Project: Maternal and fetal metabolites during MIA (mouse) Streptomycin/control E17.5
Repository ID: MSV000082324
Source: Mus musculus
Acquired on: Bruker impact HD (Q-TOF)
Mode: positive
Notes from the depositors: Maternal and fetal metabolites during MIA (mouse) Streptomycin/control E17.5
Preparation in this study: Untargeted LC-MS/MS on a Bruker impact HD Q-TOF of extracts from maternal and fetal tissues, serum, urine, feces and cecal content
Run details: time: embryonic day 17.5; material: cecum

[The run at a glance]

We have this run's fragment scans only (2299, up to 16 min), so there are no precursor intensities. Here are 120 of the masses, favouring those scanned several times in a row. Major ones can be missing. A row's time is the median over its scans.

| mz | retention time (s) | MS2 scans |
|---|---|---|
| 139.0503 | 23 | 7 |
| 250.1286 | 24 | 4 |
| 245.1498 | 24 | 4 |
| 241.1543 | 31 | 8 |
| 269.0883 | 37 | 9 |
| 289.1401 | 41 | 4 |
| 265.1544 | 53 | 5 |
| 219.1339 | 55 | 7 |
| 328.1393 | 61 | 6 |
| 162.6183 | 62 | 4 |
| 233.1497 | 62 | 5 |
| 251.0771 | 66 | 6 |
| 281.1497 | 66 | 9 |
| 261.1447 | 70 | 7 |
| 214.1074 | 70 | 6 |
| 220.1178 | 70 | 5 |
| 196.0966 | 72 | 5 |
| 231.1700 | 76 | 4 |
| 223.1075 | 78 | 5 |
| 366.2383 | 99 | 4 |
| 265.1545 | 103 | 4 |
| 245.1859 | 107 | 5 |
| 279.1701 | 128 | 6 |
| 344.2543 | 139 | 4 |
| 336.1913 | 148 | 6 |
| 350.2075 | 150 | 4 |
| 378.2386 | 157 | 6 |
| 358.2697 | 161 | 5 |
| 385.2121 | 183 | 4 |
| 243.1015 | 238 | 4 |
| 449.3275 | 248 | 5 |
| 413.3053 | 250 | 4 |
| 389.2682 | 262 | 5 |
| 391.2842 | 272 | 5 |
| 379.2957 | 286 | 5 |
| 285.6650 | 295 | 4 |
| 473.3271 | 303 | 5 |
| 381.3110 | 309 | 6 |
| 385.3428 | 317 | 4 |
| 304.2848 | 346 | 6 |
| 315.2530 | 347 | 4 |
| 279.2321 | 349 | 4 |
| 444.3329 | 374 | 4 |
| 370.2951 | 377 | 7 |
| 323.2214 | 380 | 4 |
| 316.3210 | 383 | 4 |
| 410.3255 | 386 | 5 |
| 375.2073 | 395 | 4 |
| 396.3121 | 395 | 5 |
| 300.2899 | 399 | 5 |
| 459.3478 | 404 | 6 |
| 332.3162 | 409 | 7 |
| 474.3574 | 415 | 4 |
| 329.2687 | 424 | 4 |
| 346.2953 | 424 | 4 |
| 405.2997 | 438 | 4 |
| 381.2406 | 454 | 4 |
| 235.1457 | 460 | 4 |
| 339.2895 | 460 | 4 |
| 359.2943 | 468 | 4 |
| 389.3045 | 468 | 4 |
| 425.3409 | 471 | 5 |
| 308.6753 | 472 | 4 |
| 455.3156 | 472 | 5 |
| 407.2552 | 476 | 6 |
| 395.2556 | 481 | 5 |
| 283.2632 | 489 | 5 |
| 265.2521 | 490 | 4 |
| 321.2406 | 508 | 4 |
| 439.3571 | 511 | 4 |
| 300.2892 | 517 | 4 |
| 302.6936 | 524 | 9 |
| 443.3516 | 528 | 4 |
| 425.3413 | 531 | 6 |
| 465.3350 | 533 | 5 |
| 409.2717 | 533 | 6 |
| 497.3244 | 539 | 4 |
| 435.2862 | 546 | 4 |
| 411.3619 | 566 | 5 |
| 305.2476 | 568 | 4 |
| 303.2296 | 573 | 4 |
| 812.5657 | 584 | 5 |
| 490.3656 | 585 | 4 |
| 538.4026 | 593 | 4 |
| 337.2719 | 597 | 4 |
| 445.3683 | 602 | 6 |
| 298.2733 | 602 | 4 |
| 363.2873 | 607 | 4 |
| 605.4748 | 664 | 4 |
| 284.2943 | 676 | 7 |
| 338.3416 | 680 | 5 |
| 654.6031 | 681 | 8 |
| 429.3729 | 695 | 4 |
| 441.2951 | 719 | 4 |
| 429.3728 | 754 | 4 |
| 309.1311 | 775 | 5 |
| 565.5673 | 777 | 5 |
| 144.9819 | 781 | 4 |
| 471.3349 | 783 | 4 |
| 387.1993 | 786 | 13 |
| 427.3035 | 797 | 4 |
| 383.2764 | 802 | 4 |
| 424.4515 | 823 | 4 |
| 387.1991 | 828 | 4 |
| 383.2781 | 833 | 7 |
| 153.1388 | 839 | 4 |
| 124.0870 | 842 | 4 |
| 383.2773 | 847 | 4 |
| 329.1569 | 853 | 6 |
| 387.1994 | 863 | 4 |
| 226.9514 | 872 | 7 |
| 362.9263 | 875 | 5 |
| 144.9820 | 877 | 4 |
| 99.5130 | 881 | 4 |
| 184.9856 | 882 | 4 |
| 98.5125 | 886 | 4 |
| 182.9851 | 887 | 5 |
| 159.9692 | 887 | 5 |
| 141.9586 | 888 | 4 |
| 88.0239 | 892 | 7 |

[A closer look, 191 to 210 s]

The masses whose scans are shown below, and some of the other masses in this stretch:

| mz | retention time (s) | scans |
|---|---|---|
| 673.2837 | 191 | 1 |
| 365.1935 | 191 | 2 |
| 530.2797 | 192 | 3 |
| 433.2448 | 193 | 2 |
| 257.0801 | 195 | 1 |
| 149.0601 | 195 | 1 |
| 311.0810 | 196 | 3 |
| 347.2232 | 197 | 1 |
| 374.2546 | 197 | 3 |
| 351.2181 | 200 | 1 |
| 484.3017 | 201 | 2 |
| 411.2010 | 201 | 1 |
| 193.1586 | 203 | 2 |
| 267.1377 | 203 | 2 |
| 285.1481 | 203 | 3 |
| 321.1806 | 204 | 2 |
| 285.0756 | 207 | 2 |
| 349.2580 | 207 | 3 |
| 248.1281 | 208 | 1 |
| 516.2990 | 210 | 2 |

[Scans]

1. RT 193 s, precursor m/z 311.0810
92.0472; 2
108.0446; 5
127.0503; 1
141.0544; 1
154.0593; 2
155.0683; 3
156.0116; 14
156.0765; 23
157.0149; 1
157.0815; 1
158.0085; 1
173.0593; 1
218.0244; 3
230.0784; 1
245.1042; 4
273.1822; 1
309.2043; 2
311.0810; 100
[M+H]+ of C12H14N4O4S: Sulfadimethoxine, COc1cc(NS(=O)(=O)c2ccc(N)cc2)nc(OC)n1, or an isomer much like it.
Ranked candidates for C12H14N4O4S [M+H]+:
Sulfadimethoxine, COc1cc(NS(=O)(=O)c2ccc(N)cc2)nc(OC)n1: 0.39
sulphamoprine, COc1cc(OC)nc(NS(=O)(=O)c2ccc(N)cc2)n1: 0.09
Sulfadoxine, COc1ncnc(NS(=O)(=O)c2ccc(N)cc2)c1OC: 0.05
something else: 0.47
Annotated peaks:
108.0446 C6H6NO+
127.0503 C5H7N2O2+ (C7H8N2O2S lost)
141.0544 C7H9O3+ (C5H6N4OS lost)
156.0116 C6H6NO2S+ (C6H9N3O2 lost)
156.0765 C6H10N3O2+ (C6H5NO2S lost)
218.0244 C6H8N3O4S+ (C6H7N lost)
245.1042 C12H13N4O2+ (H2O2S lost)
311.0810 precursor

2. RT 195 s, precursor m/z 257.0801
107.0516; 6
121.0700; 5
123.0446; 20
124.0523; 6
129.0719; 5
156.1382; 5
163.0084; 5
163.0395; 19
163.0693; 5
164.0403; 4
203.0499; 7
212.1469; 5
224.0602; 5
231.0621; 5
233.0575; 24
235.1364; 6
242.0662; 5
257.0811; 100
Best ion formula, uncertain: C15H13O4+.

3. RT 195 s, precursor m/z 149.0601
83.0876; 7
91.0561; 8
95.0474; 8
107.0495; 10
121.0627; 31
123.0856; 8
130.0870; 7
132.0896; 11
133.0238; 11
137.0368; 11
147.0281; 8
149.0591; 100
C9H9O2+; most likely C9H8O2 as [M+H]+. No structure assigned.

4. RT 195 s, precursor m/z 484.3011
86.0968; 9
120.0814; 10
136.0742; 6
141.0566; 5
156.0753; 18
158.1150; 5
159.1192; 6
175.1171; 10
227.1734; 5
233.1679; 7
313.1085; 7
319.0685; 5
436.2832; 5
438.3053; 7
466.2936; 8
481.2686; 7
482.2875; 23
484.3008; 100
Fragments with one fitting formula: 120.0814 C8H10N+, 86.0968 C5H12N+. No formula scored well. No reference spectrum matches.

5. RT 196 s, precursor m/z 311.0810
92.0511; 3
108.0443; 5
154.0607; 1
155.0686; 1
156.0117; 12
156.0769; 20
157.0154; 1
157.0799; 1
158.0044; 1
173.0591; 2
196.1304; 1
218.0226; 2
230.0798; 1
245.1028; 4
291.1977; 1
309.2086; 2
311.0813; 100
[M+H]+ of C12H14N4O4S: Sulfadimethoxine, COc1cc(NS(=O)(=O)c2ccc(N)cc2)nc(OC)n1, or an isomer much like it.
Ranked candidates for C12H14N4O4S [M+H]+:
Sulfadimethoxine, COc1cc(NS(=O)(=O)c2ccc(N)cc2)nc(OC)n1: 0.39
sulphamoprine, COc1cc(OC)nc(NS(=O)(=O)c2ccc(N)cc2)n1: 0.09
Sulfadoxine, COc1ncnc(NS(=O)(=O)c2ccc(N)cc2)c1OC: 0.05
something else: 0.47
Annotated peaks:
108.0443 C6H6NO+
154.0607 C6H8N3O2+ (C6H7NO2S lost)
156.0117 C6H6NO2S+ (C6H9N3O2 lost)
156.0769 C6H10N3O2+ (C6H5NO2S lost)
218.0226 C6H8N3O4S+ (C6H7N lost)
245.1028 C12H13N4O2+ (H2O2S lost)
311.0813 precursor

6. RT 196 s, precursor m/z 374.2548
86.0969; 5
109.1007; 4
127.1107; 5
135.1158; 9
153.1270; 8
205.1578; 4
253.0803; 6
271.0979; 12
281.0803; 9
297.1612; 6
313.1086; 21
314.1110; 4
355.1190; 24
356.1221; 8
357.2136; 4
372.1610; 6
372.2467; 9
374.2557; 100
Fragments with one fitting formula: 86.0969 C5H12N+. No formula scored well. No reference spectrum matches.

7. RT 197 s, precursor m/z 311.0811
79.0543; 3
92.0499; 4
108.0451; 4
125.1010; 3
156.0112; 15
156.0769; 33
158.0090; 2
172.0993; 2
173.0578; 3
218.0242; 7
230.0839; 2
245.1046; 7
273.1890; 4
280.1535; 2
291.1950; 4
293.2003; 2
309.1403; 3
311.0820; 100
[M+H]+ of C12H14N4O4S. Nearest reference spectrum Sulfadimethoxine, COc1cc(NS(=O)(=O)c2ccc(N)cc2)nc(OC)n1; the fit is partial, so an isomer is as likely. Could also be Sulfadoxine (COc1ncnc(NS(=O)(=O)c2ccc(N)cc2)c1OC).
Annotated peaks:
92.0499 C6H6N+
108.0451 C6H6NO+
156.0112 C6H6NO2S+ (C6H9N3O2 lost)
156.0769 C6H10N3O2+ (C6H5NO2S lost)
218.0242 C6H8N3O4S+ (C6H7N lost)
245.1046 C12H13N4O2+ (H2O2S lost)
311.0820 precursor

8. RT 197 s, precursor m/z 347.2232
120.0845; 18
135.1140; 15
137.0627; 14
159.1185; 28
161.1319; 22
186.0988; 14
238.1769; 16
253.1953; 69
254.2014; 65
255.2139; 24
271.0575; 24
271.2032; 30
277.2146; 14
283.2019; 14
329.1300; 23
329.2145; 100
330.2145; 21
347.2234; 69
Composition C21H31O4+; not identified further.

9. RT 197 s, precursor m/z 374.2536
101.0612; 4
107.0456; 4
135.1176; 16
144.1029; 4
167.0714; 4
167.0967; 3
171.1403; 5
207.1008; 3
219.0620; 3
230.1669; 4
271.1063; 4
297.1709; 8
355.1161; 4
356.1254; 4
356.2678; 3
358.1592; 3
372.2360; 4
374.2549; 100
Fragments with one fitting formula: 144.1029 C7H14NO2+, 135.1176 C10H15+. No formula scored well. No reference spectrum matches.

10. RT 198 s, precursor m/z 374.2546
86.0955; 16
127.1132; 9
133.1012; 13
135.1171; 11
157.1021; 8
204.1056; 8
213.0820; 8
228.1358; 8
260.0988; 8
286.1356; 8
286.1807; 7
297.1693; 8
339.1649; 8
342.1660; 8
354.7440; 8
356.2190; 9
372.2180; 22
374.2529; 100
Fragments with one fitting formula: 157.1021 C12H13+, 135.1171 C10H15+, 133.1012 C10H13+, 86.0955 C5H12N+. No formula scored well. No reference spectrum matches.

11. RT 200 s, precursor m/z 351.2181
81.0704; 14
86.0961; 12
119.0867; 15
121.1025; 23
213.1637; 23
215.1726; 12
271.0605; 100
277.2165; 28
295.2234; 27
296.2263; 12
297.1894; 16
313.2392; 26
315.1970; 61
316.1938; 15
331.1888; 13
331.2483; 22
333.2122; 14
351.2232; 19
Mass differences fit 2 H2O to 315.1970, C2H2O3 to 277.2165. Fragments with one fitting formula: 121.1025 C9H13+, 119.0867 C9H11+, 86.0961 C5H12N+, 81.0704 C6H9+. No formula scored well. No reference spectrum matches.

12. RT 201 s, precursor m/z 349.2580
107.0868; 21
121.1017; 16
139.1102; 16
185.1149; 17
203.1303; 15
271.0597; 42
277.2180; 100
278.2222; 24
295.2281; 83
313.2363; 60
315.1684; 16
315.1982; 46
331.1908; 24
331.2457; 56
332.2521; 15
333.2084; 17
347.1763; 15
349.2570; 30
C18H37O6+; most likely C18H36O6 as [M+H]+. No structure assigned.
Ranked candidates for C18H36O6 [M+H]+:
9,10,12,13-Tetrahydroxyoctadecanoic acid, CCCCCC(O)C(O)CC(O)C(O)CCCCCCCC(=O)O: 0.20
Tetrasclerol E, CCCC(O)C(O)CCC(O)C(O)CCCCCCCCC(=O)O: 0.06
something else: 0.74
Annotated peaks:
107.0868 C8H11+
121.1017 C9H13+
277.2180 C18H29O2+
295.2281 C18H31O3+ (3 H2O lost)
313.2363 C18H33O4+ (2 H2O lost)
331.2457 C18H35O5+ (H2O lost)
349.2570 precursor

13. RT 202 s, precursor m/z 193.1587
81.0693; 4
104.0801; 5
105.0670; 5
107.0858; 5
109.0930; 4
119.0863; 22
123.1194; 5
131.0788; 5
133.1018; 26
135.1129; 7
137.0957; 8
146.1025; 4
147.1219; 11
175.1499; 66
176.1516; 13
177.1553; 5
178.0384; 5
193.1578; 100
Composition C13H21O+; not identified further. This scan alone may not settle the call.

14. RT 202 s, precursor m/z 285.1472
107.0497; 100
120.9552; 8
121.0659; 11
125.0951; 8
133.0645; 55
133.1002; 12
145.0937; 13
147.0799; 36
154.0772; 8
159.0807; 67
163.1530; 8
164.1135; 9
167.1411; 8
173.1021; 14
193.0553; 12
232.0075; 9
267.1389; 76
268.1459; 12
Best ion formula, uncertain: C18H21O3+.
Annotated peaks:
107.0497 C7H7O+ (C11H14O2 lost)
121.0659 C8H9O+ (C10H12O2 lost)
125.0951 C8H13O+ (C10H8O2 lost)
133.0645 C9H9O+ (C9H12O2 lost)
133.1002 C10H13+ (C8H8O3 lost)
147.0799 C10H11O+ (C8H10O2 lost)
159.0807 C11H11O+ (C7H10O2 lost)
267.1389 C18H19O2+ (H2O lost)

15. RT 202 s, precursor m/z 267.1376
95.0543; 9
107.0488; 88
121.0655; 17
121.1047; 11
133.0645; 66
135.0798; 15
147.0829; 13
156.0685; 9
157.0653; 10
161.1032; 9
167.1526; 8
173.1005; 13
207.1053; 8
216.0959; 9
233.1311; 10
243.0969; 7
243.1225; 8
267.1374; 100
Composition C18H19O2+; not identified further.
Annotated peaks:
107.0488 C7H7O+ (C11H12O lost)
121.0655 C8H9O+ (C10H10O lost)
133.0645 C9H9O+ (C9H10O lost)
135.0798 C9H11O+ (C9H8O lost)
157.0653 C11H9O+ (C7H10O lost)
267.1374 precursor

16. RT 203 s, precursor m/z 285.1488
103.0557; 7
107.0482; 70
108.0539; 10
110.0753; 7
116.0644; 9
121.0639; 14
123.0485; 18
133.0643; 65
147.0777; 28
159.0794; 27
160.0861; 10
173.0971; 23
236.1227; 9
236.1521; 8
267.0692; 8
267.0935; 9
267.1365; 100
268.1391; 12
Composition C18H21O3+; not identified further.
Ranked candidates:
Enterodiol, OCC(Cc1cccc(O)c1)C(CO)Cc1cccc(O)c1 as [M+H-H2O]+: 0.25
Oc1cccc(CC2COCC2Cc2cccc(O)c2)c1 as [M+H]+: 0.08
something else: 0.67
Annotated peaks:
107.0482 C7H7O+ (C11H14O2 lost)
121.0639 C8H9O+ (C10H12O2 lost)
133.0643 C9H9O+ (C9H12O2 lost)
159.0794 C11H11O+ (C7H10O2 lost)
173.0971 C12H13O+ (C6H8O2 lost)
267.1365 C18H19O2+ (H2O lost)

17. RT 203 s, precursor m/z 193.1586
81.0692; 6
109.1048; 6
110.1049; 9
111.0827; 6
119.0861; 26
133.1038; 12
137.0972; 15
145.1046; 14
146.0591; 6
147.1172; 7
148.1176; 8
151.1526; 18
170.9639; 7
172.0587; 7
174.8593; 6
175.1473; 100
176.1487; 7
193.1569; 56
Mass differences fit H2O to 175.1473. Candidate ion formulas, none certain: C13H21O+, score 0.91. Top candidate: [M+H]+ of C13H20O. If C13H21O+: assigned ions: 175.1473 C13H19+, 147.1172 C11H15+, 137.0972 C9H13O+, 119.0861 C9H11+, 81.0692 C6H9+. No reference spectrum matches.

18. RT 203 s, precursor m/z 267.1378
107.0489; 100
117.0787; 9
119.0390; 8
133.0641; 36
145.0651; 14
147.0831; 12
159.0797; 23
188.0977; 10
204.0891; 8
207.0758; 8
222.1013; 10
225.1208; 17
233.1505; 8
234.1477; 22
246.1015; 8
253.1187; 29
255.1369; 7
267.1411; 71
Candidate ion formulas, none certain: C11H24O5P+, score 0.13. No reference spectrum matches.

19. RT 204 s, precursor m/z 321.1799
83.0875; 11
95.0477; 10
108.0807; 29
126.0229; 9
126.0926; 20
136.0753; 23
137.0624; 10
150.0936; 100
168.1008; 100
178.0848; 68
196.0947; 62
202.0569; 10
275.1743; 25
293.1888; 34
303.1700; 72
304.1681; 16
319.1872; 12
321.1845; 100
Mass differences fit H2O to 303.1700, CH2O2 to 275.1743. Fragments with one fitting formula: 126.0926 C7H12NO+, 108.0807 C7H10N+. No formula scored well. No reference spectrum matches.

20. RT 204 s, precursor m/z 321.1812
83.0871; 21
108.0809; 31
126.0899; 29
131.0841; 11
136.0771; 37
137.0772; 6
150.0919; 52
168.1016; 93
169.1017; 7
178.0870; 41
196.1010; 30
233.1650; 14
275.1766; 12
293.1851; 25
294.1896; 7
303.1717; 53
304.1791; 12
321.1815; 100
C17H25N2O4+; most likely C17H24N2O4 as [M+H]+. No structure assigned.
Annotated peaks:
108.0809 C7H10N+
150.0919 C9H12NO+ (C8H13NO3 lost)
168.1016 C9H14NO2+ (C8H11NO2 lost)
169.1017 C13H13+ (C4H12N2O4 lost)
178.0870 C10H12NO2+ (C7H13NO2 lost)
233.1650 C14H21N2O+ (C3H4O3 lost)
275.1766 C16H23N2O2+ (CH2O2 lost)
293.1851 C16H25N2O3+ (CO lost)
303.1717 C17H23N2O3+ (H2O lost)
321.1815 precursor

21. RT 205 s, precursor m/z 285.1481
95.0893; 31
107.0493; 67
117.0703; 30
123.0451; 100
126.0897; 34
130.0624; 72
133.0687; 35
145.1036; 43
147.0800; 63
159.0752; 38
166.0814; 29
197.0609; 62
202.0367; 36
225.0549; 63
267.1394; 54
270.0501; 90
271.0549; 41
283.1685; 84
C18H21O3+; most likely C18H20O3 as [M+H]+. No structure assigned.

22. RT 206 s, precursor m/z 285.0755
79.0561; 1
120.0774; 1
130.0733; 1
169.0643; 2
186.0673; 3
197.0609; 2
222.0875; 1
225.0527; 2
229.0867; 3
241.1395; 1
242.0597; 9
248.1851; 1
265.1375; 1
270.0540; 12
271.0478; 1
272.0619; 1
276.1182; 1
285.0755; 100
Composition C16H13O5+; not identified further.
Annotated peaks:
169.0643 C12H9O+ (C4H4O4 lost)
197.0609 C13H9O2+ (C3H4O3 lost)
229.0867 C14H13O3+ (C2O2 lost)
285.0755 precursor

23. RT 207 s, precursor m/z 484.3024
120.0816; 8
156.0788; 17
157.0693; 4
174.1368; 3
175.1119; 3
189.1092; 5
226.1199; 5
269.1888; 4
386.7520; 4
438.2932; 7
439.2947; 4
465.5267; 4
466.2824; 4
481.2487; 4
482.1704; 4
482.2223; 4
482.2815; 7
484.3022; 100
Fragments with one fitting formula: 120.0816 C8H10N+. No formula scored well. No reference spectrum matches.

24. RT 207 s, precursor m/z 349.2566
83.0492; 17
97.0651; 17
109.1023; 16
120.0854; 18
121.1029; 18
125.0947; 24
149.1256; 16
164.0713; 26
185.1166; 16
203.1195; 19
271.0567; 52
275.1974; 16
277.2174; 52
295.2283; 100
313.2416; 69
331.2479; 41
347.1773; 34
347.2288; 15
Best ion formula, uncertain: C18H37O6+. This scan alone may not settle the call. Much of the strong signal is not assigned to this ion.

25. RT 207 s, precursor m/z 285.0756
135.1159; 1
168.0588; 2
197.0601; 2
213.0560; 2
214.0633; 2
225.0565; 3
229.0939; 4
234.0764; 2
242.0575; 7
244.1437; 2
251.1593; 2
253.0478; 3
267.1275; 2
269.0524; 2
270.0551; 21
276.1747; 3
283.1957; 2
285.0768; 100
Composition C16H13O5+; not identified further.

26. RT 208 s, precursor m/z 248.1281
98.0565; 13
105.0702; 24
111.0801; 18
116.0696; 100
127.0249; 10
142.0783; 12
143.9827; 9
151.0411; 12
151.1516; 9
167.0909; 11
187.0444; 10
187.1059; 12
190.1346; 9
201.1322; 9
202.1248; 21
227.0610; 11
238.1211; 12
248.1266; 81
C14H18NO3+; most likely C14H17NO3 as [M+H]+. No structure assigned.
Ranked candidates for C14H17NO3 [M+H]+:
1-(3-phenylpropanoyl)pyrrolidine-2-carboxylic acid, O=C(O)C1CCCN1C(=O)CCc1ccccc1: 0.39
something else: 0.61
Annotated peaks:
105.0702 C8H9+ (C6H9NO3 lost)
111.0801 C7H11O+ (C7H7NO2 lost)
116.0696 C5H10NO2+ (C9H8O lost)
248.1266 precursor

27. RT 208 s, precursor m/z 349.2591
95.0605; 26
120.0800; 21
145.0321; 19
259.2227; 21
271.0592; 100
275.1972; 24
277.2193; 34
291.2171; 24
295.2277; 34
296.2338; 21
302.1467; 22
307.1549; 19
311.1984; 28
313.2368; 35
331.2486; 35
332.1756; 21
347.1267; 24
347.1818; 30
Mass differences fit H2O to 331.2486, 2 H2O to 313.2368, 3 H2O to 295.2277. Fragments with one fitting formula: 95.0605 C5H7N2+. No formula scored well. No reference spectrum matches.

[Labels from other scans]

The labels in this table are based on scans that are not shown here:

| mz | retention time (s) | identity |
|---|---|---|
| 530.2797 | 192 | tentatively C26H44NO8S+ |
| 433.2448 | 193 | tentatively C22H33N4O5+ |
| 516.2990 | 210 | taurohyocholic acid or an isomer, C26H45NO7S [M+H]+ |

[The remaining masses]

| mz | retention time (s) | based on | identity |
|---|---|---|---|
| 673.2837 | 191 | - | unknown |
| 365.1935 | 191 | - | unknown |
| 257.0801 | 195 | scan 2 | tentatively C15H13O4+ |
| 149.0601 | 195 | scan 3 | probably C9H8O2 [M+H]+ |
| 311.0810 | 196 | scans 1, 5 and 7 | Sulfadimethoxine or an isomer, C12H14N4O4S [M+H]+, often an added standard |
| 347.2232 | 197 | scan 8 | probably C21H31O4+ |
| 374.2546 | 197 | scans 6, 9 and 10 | unknown |
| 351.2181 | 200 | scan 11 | unknown |
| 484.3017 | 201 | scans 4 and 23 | unknown |
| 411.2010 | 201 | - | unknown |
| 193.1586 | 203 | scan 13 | probably C13H21O+ |
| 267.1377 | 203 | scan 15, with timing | probably [M+H-H2O]+ of the molecule that gives 285.1481 (C18H20O3) |
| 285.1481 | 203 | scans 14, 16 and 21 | probably C18H20O3 [M+H]+ |
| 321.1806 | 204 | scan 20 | probably C17H24N2O4 [M+H]+ |
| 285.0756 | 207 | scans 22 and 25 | C16H13O5+ |
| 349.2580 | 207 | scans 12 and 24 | probably C18H36O6 [M+H]+ |
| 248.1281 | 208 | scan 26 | probably C14H17NO3 [M+H]+ |

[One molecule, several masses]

- At 203 s, 2 masses probably come from one molecule, C18H20O3: 285.1481 [M+H]+ and 267.1377 [M+H-H2O]+.